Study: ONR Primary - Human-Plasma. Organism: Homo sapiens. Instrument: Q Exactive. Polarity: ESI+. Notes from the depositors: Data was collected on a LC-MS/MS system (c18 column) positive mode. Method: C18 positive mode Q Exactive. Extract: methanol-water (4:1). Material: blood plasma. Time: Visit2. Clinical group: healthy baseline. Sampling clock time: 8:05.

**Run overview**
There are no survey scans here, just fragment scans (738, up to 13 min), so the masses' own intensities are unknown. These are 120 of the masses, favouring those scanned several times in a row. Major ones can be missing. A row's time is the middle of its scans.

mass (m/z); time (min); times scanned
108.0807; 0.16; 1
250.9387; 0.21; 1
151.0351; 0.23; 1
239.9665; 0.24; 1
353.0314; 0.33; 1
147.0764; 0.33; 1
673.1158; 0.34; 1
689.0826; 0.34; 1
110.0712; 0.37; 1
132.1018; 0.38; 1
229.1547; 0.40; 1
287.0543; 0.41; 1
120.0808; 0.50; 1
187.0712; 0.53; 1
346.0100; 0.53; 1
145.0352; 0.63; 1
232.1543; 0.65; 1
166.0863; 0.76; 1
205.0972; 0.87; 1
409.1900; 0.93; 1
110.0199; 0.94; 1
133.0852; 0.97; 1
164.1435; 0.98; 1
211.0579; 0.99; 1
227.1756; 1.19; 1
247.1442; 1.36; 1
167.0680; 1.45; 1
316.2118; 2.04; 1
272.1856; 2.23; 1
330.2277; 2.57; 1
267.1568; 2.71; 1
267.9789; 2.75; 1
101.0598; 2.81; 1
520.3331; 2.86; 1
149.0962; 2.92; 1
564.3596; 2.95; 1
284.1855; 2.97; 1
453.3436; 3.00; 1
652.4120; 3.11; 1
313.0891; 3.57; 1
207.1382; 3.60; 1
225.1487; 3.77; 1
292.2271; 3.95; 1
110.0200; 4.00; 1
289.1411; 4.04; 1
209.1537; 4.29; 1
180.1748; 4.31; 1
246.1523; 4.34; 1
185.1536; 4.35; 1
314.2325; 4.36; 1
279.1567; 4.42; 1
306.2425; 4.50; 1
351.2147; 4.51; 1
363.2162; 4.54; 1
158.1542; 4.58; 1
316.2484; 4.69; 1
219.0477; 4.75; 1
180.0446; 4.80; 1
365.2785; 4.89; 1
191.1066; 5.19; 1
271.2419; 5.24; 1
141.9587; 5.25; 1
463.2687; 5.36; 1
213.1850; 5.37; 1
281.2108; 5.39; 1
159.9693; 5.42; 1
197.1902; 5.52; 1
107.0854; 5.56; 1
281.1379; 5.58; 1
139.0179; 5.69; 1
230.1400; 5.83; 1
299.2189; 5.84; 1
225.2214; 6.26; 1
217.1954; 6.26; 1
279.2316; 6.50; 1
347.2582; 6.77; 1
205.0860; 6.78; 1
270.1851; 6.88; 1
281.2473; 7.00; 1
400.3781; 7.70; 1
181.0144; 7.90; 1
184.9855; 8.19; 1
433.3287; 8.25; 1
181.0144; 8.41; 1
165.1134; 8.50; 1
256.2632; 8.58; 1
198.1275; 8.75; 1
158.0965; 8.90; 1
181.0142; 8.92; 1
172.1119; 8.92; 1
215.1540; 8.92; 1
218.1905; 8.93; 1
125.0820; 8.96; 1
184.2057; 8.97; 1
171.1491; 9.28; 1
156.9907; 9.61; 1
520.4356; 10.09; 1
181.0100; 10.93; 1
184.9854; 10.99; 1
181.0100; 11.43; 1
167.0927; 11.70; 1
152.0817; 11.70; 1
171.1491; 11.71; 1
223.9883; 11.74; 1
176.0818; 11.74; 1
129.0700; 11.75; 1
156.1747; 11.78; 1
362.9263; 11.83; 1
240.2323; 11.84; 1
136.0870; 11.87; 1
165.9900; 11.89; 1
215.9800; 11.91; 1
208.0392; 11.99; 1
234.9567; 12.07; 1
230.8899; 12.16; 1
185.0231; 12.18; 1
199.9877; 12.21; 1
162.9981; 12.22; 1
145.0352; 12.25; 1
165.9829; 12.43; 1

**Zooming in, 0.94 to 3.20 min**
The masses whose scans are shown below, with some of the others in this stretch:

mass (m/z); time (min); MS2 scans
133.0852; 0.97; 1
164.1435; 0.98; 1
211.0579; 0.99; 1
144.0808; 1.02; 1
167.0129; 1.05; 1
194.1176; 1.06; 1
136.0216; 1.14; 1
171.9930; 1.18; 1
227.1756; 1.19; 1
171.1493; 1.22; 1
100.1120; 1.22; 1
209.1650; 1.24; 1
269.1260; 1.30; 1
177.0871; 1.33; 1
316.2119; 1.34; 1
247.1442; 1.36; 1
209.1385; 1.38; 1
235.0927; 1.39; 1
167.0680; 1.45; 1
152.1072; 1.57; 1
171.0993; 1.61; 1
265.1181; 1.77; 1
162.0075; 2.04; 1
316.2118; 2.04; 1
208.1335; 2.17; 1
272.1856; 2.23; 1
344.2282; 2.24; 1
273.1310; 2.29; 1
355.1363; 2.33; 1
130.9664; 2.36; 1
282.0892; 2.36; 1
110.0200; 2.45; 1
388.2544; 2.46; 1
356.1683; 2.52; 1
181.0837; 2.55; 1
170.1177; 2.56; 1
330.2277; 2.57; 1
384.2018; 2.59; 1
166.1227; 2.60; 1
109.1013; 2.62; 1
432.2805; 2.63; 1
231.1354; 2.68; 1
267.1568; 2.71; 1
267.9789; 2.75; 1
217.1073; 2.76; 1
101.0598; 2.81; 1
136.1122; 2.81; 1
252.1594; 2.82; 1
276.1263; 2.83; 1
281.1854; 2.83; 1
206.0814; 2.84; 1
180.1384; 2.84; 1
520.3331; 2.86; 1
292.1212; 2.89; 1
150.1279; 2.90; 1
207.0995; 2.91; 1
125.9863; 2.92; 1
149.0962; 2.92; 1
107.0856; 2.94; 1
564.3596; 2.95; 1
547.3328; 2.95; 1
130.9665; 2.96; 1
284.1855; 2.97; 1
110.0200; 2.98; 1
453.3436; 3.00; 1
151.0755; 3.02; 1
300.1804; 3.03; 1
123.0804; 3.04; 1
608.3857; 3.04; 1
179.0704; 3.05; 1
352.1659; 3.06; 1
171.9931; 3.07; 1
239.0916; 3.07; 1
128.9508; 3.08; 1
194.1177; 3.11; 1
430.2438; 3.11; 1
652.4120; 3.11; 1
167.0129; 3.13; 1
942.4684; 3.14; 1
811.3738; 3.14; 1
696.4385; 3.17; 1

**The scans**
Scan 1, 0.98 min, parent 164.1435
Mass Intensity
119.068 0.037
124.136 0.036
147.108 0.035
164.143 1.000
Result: Ion formula probably C11H18N+.

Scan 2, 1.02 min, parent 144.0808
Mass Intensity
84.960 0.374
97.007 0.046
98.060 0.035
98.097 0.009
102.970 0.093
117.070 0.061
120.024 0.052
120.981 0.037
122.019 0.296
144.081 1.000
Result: Ion formula probably C10H10N+. Possibly formed in the source.

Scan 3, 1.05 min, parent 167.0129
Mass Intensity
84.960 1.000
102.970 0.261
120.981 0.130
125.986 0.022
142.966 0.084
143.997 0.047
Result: Likely inorganic or metal-containing ion.

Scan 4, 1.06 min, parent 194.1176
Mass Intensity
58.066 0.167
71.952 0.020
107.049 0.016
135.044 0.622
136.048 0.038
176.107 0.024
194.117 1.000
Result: Tentatively (4-carboxyphenyl)methyl-trimethylazanium, C[N+](C)(C)Cc1ccc(C(=O)O)cc1 or a related isomer (C11H16NO2, [M]+).
Structure candidates for C11H16NO2 [M]+, most likely first:
  (4-carboxyphenyl)methyl-trimethylazanium, C[N+](C)(C)Cc1ccc(C(=O)O)cc1 (39%)
  (3-carboxyphenyl)methyl-trimethylazanium, C[N+](C)(C)Cc1cccc(C(=O)O)c1 (6%)
  something else (55%)
Peak formulas, by exact mass:
  194.117 = C11H16NO2+ precursor
  135.044 = C8H7O2+ (C3H9N lost)
  58.066 = C3H8N+

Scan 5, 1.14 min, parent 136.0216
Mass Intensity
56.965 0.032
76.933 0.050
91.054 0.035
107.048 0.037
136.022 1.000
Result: Likely inorganic or metal-containing ion.

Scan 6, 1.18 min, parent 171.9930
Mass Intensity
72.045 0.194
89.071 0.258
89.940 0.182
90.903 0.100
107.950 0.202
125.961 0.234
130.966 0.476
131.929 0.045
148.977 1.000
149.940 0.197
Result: Likely inorganic or metal-containing ion.

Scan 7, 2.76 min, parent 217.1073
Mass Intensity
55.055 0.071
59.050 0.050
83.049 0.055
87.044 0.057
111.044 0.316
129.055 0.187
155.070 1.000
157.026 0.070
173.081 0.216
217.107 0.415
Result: C10H17O5+; most likely C10H16O5 as [M+H]+. No structure assigned.
Peak formulas, by exact mass:
  217.107 = C10H17O5+ precursor
  173.081 = C8H13O4+ (C2H4O lost)
  155.070 = C8H11O3+ (C2H6O2 lost)
  129.055 = C6H9O3+ (C4H8O2 lost)
  111.044 = C6H7O2+
  87.044 = C4H7O2+
  83.049 = C5H7O+
  59.050 = C3H7O+
  55.055 = C4H7+

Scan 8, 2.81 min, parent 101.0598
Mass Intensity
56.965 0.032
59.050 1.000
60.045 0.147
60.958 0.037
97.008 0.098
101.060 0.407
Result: C5H9O2+; most likely C5H8O2 as [M+H]+. No structure assigned.
Structure candidates, most likely first:
  Acetylacetone, CC(=O)CC(C)=O as [M+H]+ (37%)
  3-hydroxyisovaleric acid, CC(C)(O)CC(=O)O as [M+H-H2O]+ (4%)
  Isopropenyl acetate, C=C(C)OC(C)=O as [M+H]+ (4%)
  something else (55%)
Peak formulas, by exact mass:
  101.060 = C5H9O2+ precursor
  59.050 = C3H7O+ (C2H2O lost)

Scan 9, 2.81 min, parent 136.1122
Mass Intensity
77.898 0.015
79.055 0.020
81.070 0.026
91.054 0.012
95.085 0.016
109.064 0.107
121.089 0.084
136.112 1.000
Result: Composition C9H14N+; not identified further.
Peak formulas, by exact mass:
  136.112 = C9H14N+ precursor
  121.089 = C8H11N+•
  95.085 = C7H11+ (C2H3N lost)
  91.054 = C7H7+ (C2H7N lost)
  81.070 = C6H9+ (C3H5N lost)
  79.055 = C6H7+ (C3H7N lost)

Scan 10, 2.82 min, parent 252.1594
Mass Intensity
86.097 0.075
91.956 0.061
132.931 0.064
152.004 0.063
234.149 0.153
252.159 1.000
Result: C14H22NO3+; most likely C14H21NO3 as [M+H]+. No structure assigned.
Structure candidates for C14H21NO3 [M+H]+, most likely first:
  (2,3-dimethoxyphenyl)-piperidin-4-ylmethanol, COc1cccc(C(O)C2CCNCC2)c1OC (20%)
  2-(hydroxymethyl)-5-(4-propylmorpholin-2-yl)phenol, CCCN1CCOC(c2ccc(CO)c(O)c2)C1 (3%)
  something else (77%)
Peak formulas, by exact mass:
  252.159 = C14H22NO3+ precursor
  234.149 = C14H20NO2+ (H2O lost)
  86.097 = C5H12N+

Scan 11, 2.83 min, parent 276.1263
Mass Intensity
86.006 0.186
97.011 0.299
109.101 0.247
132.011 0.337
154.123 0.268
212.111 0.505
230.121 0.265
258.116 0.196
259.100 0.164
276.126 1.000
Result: [M+H]+ of C12H21NO4S; best candidate, uncertain: 2-(7-carboxyheptyl)-1,3-thiazolidine-4-carboxylic acid, O=C(O)CCCCCCCC1NC(C(=O)O)CS1.
Structure candidates for C12H21NO4S [M+H]+, most likely first:
  2-(7-carboxyheptyl)-1,3-thiazolidine-4-carboxylic acid, O=C(O)CCCCCCCC1NC(C(=O)O)CS1 (68%)
  something else (32%)
Peak formulas, by exact mass:
  276.126 = C12H22NO4S+ precursor
  259.100 = C12H19O4S+ (NH3 lost)
  258.116 = C12H20NO3S+ (H2O lost)
  230.121 = C11H20NO2S+ (CH2O2 lost)
  212.111 = C11H18NOS+ (CH2O2 + H2O lost)
  154.123 = C9H16NO+
  132.011 = C4H6NO2S+
  109.101 = C8H13+
  97.011 = C5H5S+
  86.006 = C3H4NS+

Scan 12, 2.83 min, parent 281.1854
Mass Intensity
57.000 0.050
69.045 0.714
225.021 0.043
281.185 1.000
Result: C15H25N2O3+; most likely C15H24N2O3 as [M+H]+. No structure assigned. This scan alone may not settle the call.
Peak formulas, by exact mass:
  281.185 = C15H25N2O3+ precursor
  69.045 = C3H5N2+

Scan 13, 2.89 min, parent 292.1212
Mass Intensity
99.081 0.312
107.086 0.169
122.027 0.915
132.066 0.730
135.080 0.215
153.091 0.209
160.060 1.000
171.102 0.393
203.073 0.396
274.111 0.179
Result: C12H22NO5S+; most likely C12H21NO5S as [M+H]+. No structure assigned.
Peak formulas, by exact mass:
  274.111 = C12H20NO4S+ (H2O lost)
  203.073 = C9H15O3S+ (C3H7NO2 lost)
  171.102 = C9H15O3+
  160.060 = C6H10NO4+
  153.091 = C9H13O2+
  135.080 = C9H11O+
  132.066 = C5H10NO3+
  122.027 = C3H8NO2S+
  107.086 = C8H11+
  99.081 = C6H11O+

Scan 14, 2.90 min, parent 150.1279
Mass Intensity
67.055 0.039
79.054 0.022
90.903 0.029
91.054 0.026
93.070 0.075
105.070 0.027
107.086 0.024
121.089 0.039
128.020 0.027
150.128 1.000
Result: Composition C10H16N+; not identified further.
Peak formulas, by exact mass:
  150.128 = C10H16N+ precursor
  121.089 = C8H11N+•
  107.086 = C8H11+ (C2H5N lost)
  105.070 = C8H9+ (C2H7N lost)
  93.070 = C7H9+ (C3H7N lost)
  91.054 = C7H7+ (C3H9N lost)
  79.054 = C6H7+ (C4H9N lost)
  67.055 = C5H7+ (C5H9N lost)

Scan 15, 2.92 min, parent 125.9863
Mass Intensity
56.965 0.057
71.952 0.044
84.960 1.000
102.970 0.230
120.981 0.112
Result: Likely calcium adduct ion: CaC3H4NO2+.

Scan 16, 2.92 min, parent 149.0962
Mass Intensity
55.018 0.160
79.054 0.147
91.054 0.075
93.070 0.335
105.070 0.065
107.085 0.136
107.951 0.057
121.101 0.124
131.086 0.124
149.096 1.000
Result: Composition C10H13O+; not identified further.
Structure candidates for C10H14O2 [M+H-H2O]+, most likely first:
  4-cyclohexa-1,5-dien-1-ylbutanoic acid, O=C(O)CCCC1=CCCC=C1 (4%)
  something else (96%)
Peak formulas, by exact mass:
  149.096 = C10H13O+ precursor
  131.086 = C10H11+ (H2O lost)
  121.101 = C9H13+ (CO lost)
  107.085 = C8H11+ (C2H2O lost)
  105.070 = C8H9+ (C2H4O lost)
  93.070 = C7H9+ (C3H4O lost)
  91.054 = C7H7+ (C3H6O lost)
  79.054 = C6H7+ (C4H6O lost)
  55.018 = C3H3O+ (C7H10 lost)

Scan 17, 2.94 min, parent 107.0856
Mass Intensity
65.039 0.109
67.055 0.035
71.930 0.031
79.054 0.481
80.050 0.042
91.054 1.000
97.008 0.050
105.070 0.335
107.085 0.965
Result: Composition C8H11+; not identified further.
Peak formulas, by exact mass:
  107.085 = C8H11+ precursor
  91.054 = C7H7+ (CH4 lost)
  79.054 = C6H7+ (C2H4 lost)
  65.039 = C5H5+ (C3H6 lost)

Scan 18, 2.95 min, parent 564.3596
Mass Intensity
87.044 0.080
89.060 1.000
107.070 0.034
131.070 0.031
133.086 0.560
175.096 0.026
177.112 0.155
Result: Tentative: dodecaethylene glycol (C24H50O13, [M+NH4]+), O(CCOCCOCCOCCOCCO)CCOCCOCCOCCOCCOCCOCCO, or a close isomer.
Peak formulas, by exact mass:
  177.112 = C8H17O4+
  175.096 = C8H15O4+
  133.086 = C6H13O3+
  131.070 = C6H11O3+
  89.060 = C4H9O2+
  87.044 = C4H7O2+

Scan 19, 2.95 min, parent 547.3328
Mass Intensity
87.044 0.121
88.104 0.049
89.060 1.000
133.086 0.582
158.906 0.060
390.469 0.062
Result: Comes out with scan 18, and the two masses fit one molecule, C24H50O13, as [M+NH4]+ there and [M+H]+ here. Likely dodecaethylene glycol, OCCOCCOCCOCCOCCOCCOCCOCCOCCOCCOCCOCCO (C24H50O13, [M+H]+). Likely class: Organooxygen compounds.
Structure candidates for C24H50O13 [M+H]+, most likely first:
  dodecaethylene glycol, OCCOCCOCCOCCOCCOCCOCCOCCOCCOCCOCCOCCO (83%)
  something else (17%)
Peak formulas, by exact mass:
  133.086 = C6H13O3+ from *CCOCCOCCO
  89.060 = C4H9O2+ from *CCOCCO
  87.044 = C4H7O2+

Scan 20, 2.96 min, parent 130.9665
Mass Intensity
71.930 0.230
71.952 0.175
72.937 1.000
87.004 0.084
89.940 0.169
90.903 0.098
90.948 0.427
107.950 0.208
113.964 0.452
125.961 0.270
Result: Likely inorganic or metal-containing ion.

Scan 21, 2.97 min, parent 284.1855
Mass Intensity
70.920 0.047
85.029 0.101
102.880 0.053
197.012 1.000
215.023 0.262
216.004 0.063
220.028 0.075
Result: Composition C15H26NO4+; not identified further. This scan alone may not settle the call. Some main peaks are unassigned, so the spectrum may be mixed.

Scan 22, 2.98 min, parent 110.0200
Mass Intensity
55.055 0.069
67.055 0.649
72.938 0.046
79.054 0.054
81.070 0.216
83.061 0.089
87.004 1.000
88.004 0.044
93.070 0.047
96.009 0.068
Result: No annotation.

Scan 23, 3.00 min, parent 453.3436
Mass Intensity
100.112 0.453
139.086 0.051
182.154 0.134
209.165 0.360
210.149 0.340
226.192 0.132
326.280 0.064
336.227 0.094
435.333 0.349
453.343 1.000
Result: Composition C24H45N4O4+; not identified further.
Peak formulas, by exact mass:
  453.343 = C24H45N4O4+ precursor
  435.333 = C24H43N4O3+ (H2O lost)
  336.227 = C18H30N3O3+
  326.280 = C18H36N3O2+
  226.192 = C12H24N3O+
  210.149 = C12H20NO2+
  209.165 = C12H21N2O+
  182.154 = C11H20NO+
  139.086 = C7H11N2O+
  100.112 = C6H14N+

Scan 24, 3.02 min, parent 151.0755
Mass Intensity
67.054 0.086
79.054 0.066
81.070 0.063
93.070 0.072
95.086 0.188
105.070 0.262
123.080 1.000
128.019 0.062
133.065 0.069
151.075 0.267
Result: Composition C9H11O2+; not identified further.
Structure candidates for C9H12O3 [M+H-H2O]+, most likely first:
  4-(cyclopenten-1-yl)-4-oxobutanoic acid, O=C(O)CCC(=O)C1=CCCC1 (12%)
  3-(4-oxocyclohex-2-en-1-yl)propanoic acid, O=C(O)CCC1C=CC(=O)CC1 (8%)
  something else (80%)
Peak formulas, by exact mass:
  151.075 = C9H11O2+ precursor
  133.065 = C9H9O+ (H2O lost)
  123.080 = C8H11O+ (CO lost)
  105.070 = C8H9+ (CH2O2 lost)
  95.086 = C7H11+ (C2O2 lost)
  93.070 = C7H9+ (C2H2O2 lost)
  81.070 = C6H9+ (C3H2O2 lost)
  79.054 = C6H7+ (C3H4O2 lost)
  67.054 = C5H7+ (C4H4O2 lost)

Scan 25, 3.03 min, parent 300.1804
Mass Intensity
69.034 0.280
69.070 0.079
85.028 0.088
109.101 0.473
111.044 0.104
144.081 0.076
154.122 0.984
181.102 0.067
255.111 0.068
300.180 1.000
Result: Composition C15H26NO5+; not identified further.
Peak formulas, by exact mass:
  300.180 = C15H26NO5+ precursor
  154.122 = C9H16NO+
  144.081 = C10H10N+
  111.044 = C6H7O2+
  109.101 = C8H13+
  85.028 = C4H5O2+
  69.070 = C5H9+
  69.034 = C4H5O+

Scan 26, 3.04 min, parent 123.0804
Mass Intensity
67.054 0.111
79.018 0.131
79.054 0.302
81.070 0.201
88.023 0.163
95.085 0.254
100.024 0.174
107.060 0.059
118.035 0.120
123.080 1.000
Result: C8H11O+; most likely C8H10O as [M+H]+. No structure assigned.
Structure candidates for C8H10O [M+H]+, most likely first:
  4-Ethylphenol, CCc1ccc(O)cc1 (6%)
  1-Phenylethanol, CC(O)c1ccccc1 (5%)
  2-Methylbenzyl alcohol, Cc1ccccc1CO (4%)
  2,6-Xylenol, Cc1cccc(C)c1O (3%)
  something else (82%)
Peak formulas, by exact mass:
  123.080 = C8H11O+ precursor
  95.085 = C7H11+ (CO lost)
  81.070 = C6H9+ (C2H2O lost)
  79.054 = C6H7+ (C2H4O lost)
  79.018 = C5H3O+ (C3H8 lost)
  67.054 = C5H7+ (C3H4O lost)

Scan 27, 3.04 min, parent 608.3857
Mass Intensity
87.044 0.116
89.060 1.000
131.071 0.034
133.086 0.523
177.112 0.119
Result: C26H54O14, seen as [M+NH4]+; assigned to HO-PEG13-OH, OCCOCCOCCOCCOCCOCCOCCOCCOCCOCCOCCOCCOCCO. Likely class: Organooxygen compounds.
Structure candidates for C26H54O14 [M+NH4]+, most likely first:
  HO-PEG13-OH, OCCOCCOCCOCCOCCOCCOCCOCCOCCOCCOCCOCCOCCO (97%)
  something else (3%)
Peak formulas, by exact mass:
  177.112 = C8H17O4+ from *CCOCCOCCOCCO
  133.086 = C6H13O3+ from *CCOCCOCCO
  89.060 = C4H9O2+ from *CCOCCO
  87.044 = C4H7O2+

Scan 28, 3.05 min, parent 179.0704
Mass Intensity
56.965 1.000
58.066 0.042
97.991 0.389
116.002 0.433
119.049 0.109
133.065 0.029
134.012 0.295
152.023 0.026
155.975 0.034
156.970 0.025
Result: Ion formula probably C10H11O3+. Possibly formed in the source. Some main peaks are unassigned, so the spectrum may be mixed.

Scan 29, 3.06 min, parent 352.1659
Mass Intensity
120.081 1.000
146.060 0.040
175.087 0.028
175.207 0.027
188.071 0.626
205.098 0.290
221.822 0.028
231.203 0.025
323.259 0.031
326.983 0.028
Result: [M+H]+ of H-phe-trp-oh (C20H21N3O3); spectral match. c1ccc2c(CC(NC(=O)C(N)Cc3ccccc3)C(=O)O)c[nH]c2c1.
Peak formulas, by exact mass:
  205.098 = C11H13N2O2+ from *NC(Cc1c[nH]c2ccccc12)C(=O)O
  188.071 = C11H10NO2+ from *C(Cc1c[nH]c2ccccc12)C(=O)O
  175.087 = C10H11N2O+
  146.060 = C9H8NO+
  120.081 = C8H10N+ phenylalanine immonium

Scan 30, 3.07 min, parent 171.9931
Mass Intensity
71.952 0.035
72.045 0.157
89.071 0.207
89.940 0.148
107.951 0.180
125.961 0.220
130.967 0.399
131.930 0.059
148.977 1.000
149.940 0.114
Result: Likely inorganic or metal-containing ion.

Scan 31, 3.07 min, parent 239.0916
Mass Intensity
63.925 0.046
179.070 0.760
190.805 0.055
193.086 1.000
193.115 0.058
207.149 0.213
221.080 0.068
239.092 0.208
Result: C12H15O5+; most likely C12H14O5 as [M+H]+. No structure assigned.
Structure candidates for C12H14O5 [M+H]+, most likely first:
  3-carboxy-4-methyl-5-propylene-2-furanpropanoic acid, CC=Cc1oc(CCC(=O)O)c(C(=O)O)c1C (19%)
  3,4-dimethyl-5-carboxyethyl-2-furanacrylic acid, Cc1c(C=CC(=O)O)oc(CCC(=O)O)c1C (14%)
  CC1=CC(=O)C(CC(=O)O)(CC(=O)O)C(C)=C1 (4%)
  CC1=CC=C(C)C(CC(=O)O)(CC(=O)O)C1=O (3%)
  something else (60%)
Peak formulas, by exact mass:
  239.092 = C12H15O5+ precursor
  221.080 = C12H13O4+ (H2O lost)
  193.086 = C11H13O3+ (CH2O2 lost)
  179.070 = C10H11O3+ (C2H4O2 lost)

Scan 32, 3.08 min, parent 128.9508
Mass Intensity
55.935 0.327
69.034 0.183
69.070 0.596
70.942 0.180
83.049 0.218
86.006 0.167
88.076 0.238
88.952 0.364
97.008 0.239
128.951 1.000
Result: Likely iron adduct ion: FeC2H3NO2+. This scan alone may not settle the call.

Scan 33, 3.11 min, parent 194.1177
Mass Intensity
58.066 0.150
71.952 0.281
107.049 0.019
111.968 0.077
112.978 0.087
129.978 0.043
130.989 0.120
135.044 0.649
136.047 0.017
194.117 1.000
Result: C11H16NO2+; most likely C11H16NO2 as [M]+. No structure assigned.
Structure candidates for C11H16NO2 [M]+, most likely first:
  (4-carboxyphenyl)methyl-trimethylazanium, C[N+](C)(C)Cc1ccc(C(=O)O)cc1 (48%)
  (3-carboxyphenyl)methyl-trimethylazanium, C[N+](C)(C)Cc1cccc(C(=O)O)c1 (3%)
  something else (49%)
Peak formulas, by exact mass:
  194.117 = C11H16NO2+ precursor
  135.044 = C8H7O2+ (C3H9N lost)
  58.066 = C3H8N+

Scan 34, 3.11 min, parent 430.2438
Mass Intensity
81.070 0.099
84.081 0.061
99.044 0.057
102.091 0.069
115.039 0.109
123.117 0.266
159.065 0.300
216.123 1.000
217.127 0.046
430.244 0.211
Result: Composition C21H36NO8+; not identified further. Likely class: Carboxylic acids and derivatives.
Peak formulas, by exact mass:
  430.244 = C21H36NO8+ precursor
  216.123 = C10H18NO4+
  159.065 = C7H11O4+
  123.117 = C9H15+
  115.039 = C5H7O3+
  102.091 = C5H12NO+
  99.044 = C5H7O2+
  84.081 = C5H10N+
  81.070 = C6H9+

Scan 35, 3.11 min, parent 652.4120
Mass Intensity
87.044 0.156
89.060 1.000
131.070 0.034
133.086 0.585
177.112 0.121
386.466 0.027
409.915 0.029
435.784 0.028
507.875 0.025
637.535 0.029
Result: Likely HO-PEG14-OH, OCCOCCOCCOCCOCCOCCOCCOCCOCCOCCOCCOCCOCCOCCO (C28H58O15, [M+NH4]+).
Structure candidates for C28H58O15 [M+NH4]+, most likely first:
  HO-PEG14-OH, OCCOCCOCCOCCOCCOCCOCCOCCOCCOCCOCCOCCOCCOCCO (85%)
  something else (15%)
Peak formulas, by exact mass:
  177.112 = C8H17O4+ from *CCOCCOCCOCCO
  133.086 = C6H13O3+ from *CCOCCOCCO
  89.060 = C4H9O2+ from *CCOCCO
  87.044 = C4H7O2+

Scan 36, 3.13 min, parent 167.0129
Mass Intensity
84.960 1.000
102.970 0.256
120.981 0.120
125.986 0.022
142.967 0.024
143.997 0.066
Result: Likely inorganic or metal-containing ion.

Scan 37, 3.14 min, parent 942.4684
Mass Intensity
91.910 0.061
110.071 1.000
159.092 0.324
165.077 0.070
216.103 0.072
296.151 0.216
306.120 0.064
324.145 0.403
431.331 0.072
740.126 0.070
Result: Tentatively CC(C)CC(NC(=O)C(CC(C)C)NC(=O)C(CO)NC(=O)C(C)NC(=O)C(CO)NC(=O)C(CCC(=O)O)NC(=O)C(Cc1c[nH]c2ccccc12)NC(=O)C(N)Cc1cnc[nH]1)C(=O)O or a related isomer (C43H63N11O13, [M+H]+).
Peak formulas, by exact mass:
  431.331 = C31H43O+
  306.120 = C13H16N5O4+
  296.151 = C16H18N5O+
  165.077 = C7H9N4O+
  159.092 = C10H11N2+
  110.071 = C5H8N3+

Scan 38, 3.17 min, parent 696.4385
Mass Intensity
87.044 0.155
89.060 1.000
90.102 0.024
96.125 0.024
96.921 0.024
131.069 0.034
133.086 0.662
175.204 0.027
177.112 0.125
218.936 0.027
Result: Likely HO-PEG15-OH, OCCOCCOCCOCCOCCOCCOCCOCCOCCOCCOCCOCCOCCOCCOCCO (C30H62O16, [M+NH4]+).
Structure candidates for C30H62O16 [M+NH4]+, most likely first:
  HO-PEG15-OH, OCCOCCOCCOCCOCCOCCOCCOCCOCCOCCOCCOCCOCCOCCOCCO (89%)
  something else (11%)
Peak formulas, by exact mass:
  177.112 = C8H17O4+ from *CCOCCOCCOCCO
  133.086 = C6H13O3+ from *CCOCCOCCO
  89.060 = C4H9O2+ from *CCOCCO
  87.044 = C4H7O2+

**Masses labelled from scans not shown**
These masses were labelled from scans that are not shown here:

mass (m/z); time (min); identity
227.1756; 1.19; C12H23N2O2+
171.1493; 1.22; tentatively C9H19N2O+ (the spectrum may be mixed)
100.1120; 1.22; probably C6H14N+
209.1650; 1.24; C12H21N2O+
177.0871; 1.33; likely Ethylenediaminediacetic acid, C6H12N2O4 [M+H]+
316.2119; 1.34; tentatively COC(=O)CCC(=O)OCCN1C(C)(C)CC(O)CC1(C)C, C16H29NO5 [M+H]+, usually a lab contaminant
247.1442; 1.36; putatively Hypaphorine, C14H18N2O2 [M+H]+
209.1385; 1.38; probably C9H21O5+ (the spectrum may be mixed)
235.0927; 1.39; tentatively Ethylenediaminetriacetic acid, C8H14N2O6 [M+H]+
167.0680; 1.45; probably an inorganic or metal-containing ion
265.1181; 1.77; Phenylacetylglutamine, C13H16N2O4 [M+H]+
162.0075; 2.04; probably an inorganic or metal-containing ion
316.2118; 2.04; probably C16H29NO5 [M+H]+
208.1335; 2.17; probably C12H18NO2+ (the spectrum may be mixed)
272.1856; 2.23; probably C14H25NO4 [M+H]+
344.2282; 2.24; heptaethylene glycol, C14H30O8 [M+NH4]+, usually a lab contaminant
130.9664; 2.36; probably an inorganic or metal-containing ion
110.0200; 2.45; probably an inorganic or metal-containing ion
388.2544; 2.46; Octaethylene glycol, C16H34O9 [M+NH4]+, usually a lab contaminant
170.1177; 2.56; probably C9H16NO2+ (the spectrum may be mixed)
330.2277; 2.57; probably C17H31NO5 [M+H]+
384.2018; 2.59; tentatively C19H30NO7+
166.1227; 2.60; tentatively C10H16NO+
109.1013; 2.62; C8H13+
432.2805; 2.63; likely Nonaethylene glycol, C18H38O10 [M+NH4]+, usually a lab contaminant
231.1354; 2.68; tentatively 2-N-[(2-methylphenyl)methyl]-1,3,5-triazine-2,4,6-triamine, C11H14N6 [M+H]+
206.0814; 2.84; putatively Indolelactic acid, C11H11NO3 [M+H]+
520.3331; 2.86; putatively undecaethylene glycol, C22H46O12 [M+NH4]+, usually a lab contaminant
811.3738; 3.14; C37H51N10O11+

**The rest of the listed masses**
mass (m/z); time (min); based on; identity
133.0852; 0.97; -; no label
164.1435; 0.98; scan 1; tentatively C11H18N+
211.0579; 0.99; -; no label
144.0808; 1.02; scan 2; tentatively C10H10N+
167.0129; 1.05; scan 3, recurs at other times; probably an inorganic or metal-containing ion (perhaps background, or a peak's tail)
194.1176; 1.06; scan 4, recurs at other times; tentatively (4-carboxyphenyl)methyl-trimethylazanium or an isomer, C11H16NO2 [M]+, usually a lab contaminant (perhaps background, or a peak's tail)
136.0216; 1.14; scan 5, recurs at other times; probably an inorganic or metal-containing ion (perhaps background, or a peak's tail)
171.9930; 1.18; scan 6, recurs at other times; probably an inorganic or metal-containing ion (perhaps background, or a peak's tail)
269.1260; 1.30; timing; probably [M+Na]+ of the molecule that gives 247.1442 (putatively Hypaphorine)
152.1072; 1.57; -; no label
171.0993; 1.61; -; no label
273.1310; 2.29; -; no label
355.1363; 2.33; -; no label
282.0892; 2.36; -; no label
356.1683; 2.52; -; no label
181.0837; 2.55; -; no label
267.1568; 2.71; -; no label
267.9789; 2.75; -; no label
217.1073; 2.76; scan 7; probably C10H16O5 [M+H]+
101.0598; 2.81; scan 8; probably C5H8O2 [M+H]+
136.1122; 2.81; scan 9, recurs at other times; C9H14N+ (perhaps background, or a peak's tail)
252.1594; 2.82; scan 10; probably C14H21NO3 [M+H]+
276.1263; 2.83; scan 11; tentatively 2-(7-carboxyheptyl)-1,3-thiazolidine-4-carboxylic acid, C12H21NO4S [M+H]+
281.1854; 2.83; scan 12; probably C15H24N2O3 [M+H]+
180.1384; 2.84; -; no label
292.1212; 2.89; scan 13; probably C12H21NO5S [M+H]+
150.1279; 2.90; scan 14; C10H16N+
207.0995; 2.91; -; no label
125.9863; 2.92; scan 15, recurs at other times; probably a calcium adduct ion (perhaps background, or a peak's tail)
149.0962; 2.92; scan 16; C10H13O+
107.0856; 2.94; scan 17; C8H11+
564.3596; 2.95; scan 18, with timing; probably [M+NH4]+ of the molecule that gives 547.3328 (likely dodecaethylene glycol), usually a lab contaminant
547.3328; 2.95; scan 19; likely dodecaethylene glycol, C24H50O13 [M+H]+, usually a lab contaminant
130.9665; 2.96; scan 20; probably an inorganic or metal-containing ion
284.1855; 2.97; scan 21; probably C15H26NO4+ (the spectrum may be mixed)
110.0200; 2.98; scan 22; no label
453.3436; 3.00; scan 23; C24H45N4O4+
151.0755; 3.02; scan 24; C9H11O2+
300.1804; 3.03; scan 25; C15H26NO5+
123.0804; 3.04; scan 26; probably C8H10O [M+H]+
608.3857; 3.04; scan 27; HO-PEG13-OH, C26H54O14 [M+NH4]+, usually a lab contaminant
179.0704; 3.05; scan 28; tentatively C10H11O3+ (the spectrum may be mixed)
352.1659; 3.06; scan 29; putatively H-phe-trp-oh, C20H21N3O3 [M+H]+
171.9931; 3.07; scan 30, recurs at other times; probably an inorganic or metal-containing ion (perhaps background, or a peak's tail)
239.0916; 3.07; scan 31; probably C12H14O5 [M+H]+
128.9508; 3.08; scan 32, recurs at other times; probably an iron adduct ion (perhaps background, or a peak's tail)
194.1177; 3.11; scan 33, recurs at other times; probably C11H16NO2 [M]+ (perhaps background, or a peak's tail)
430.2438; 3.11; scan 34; C21H36NO8+
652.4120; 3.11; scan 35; likely HO-PEG14-OH, C28H58O15 [M+NH4]+, usually a lab contaminant
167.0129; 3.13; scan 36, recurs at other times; probably an inorganic or metal-containing ion (perhaps background, or a peak's tail)
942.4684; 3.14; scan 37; tentatively CC(C)CC(NC(=O)C(CC(C)C)NC(=O)C(CO)NC(=O)C(C)NC(=O)C(CO)NC(=O)C(CCC(=O)O)NC(=O)C(Cc1c[nH]c2ccccc12)NC(=O)C(N)Cc1cnc[nH]1)C(=O)O or an isomer, C43H63N11O13 [M+H]+
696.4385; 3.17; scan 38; likely HO-PEG15-OH, C30H62O16 [M+NH4]+, usually a lab contaminant

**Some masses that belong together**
- At 1.36 min, 2 masses probably come from one molecule, putatively Hypaphorine (C14H18N2O2): 247.1442 [M+H]+ and 269.1260 [M+Na]+.
- At 2.95 min, 2 masses probably come from one molecule, likely dodecaethylene glycol (C24H50O13), usually a lab contaminant: 547.3328 [M+H]+ and 564.3596 [M+NH4]+.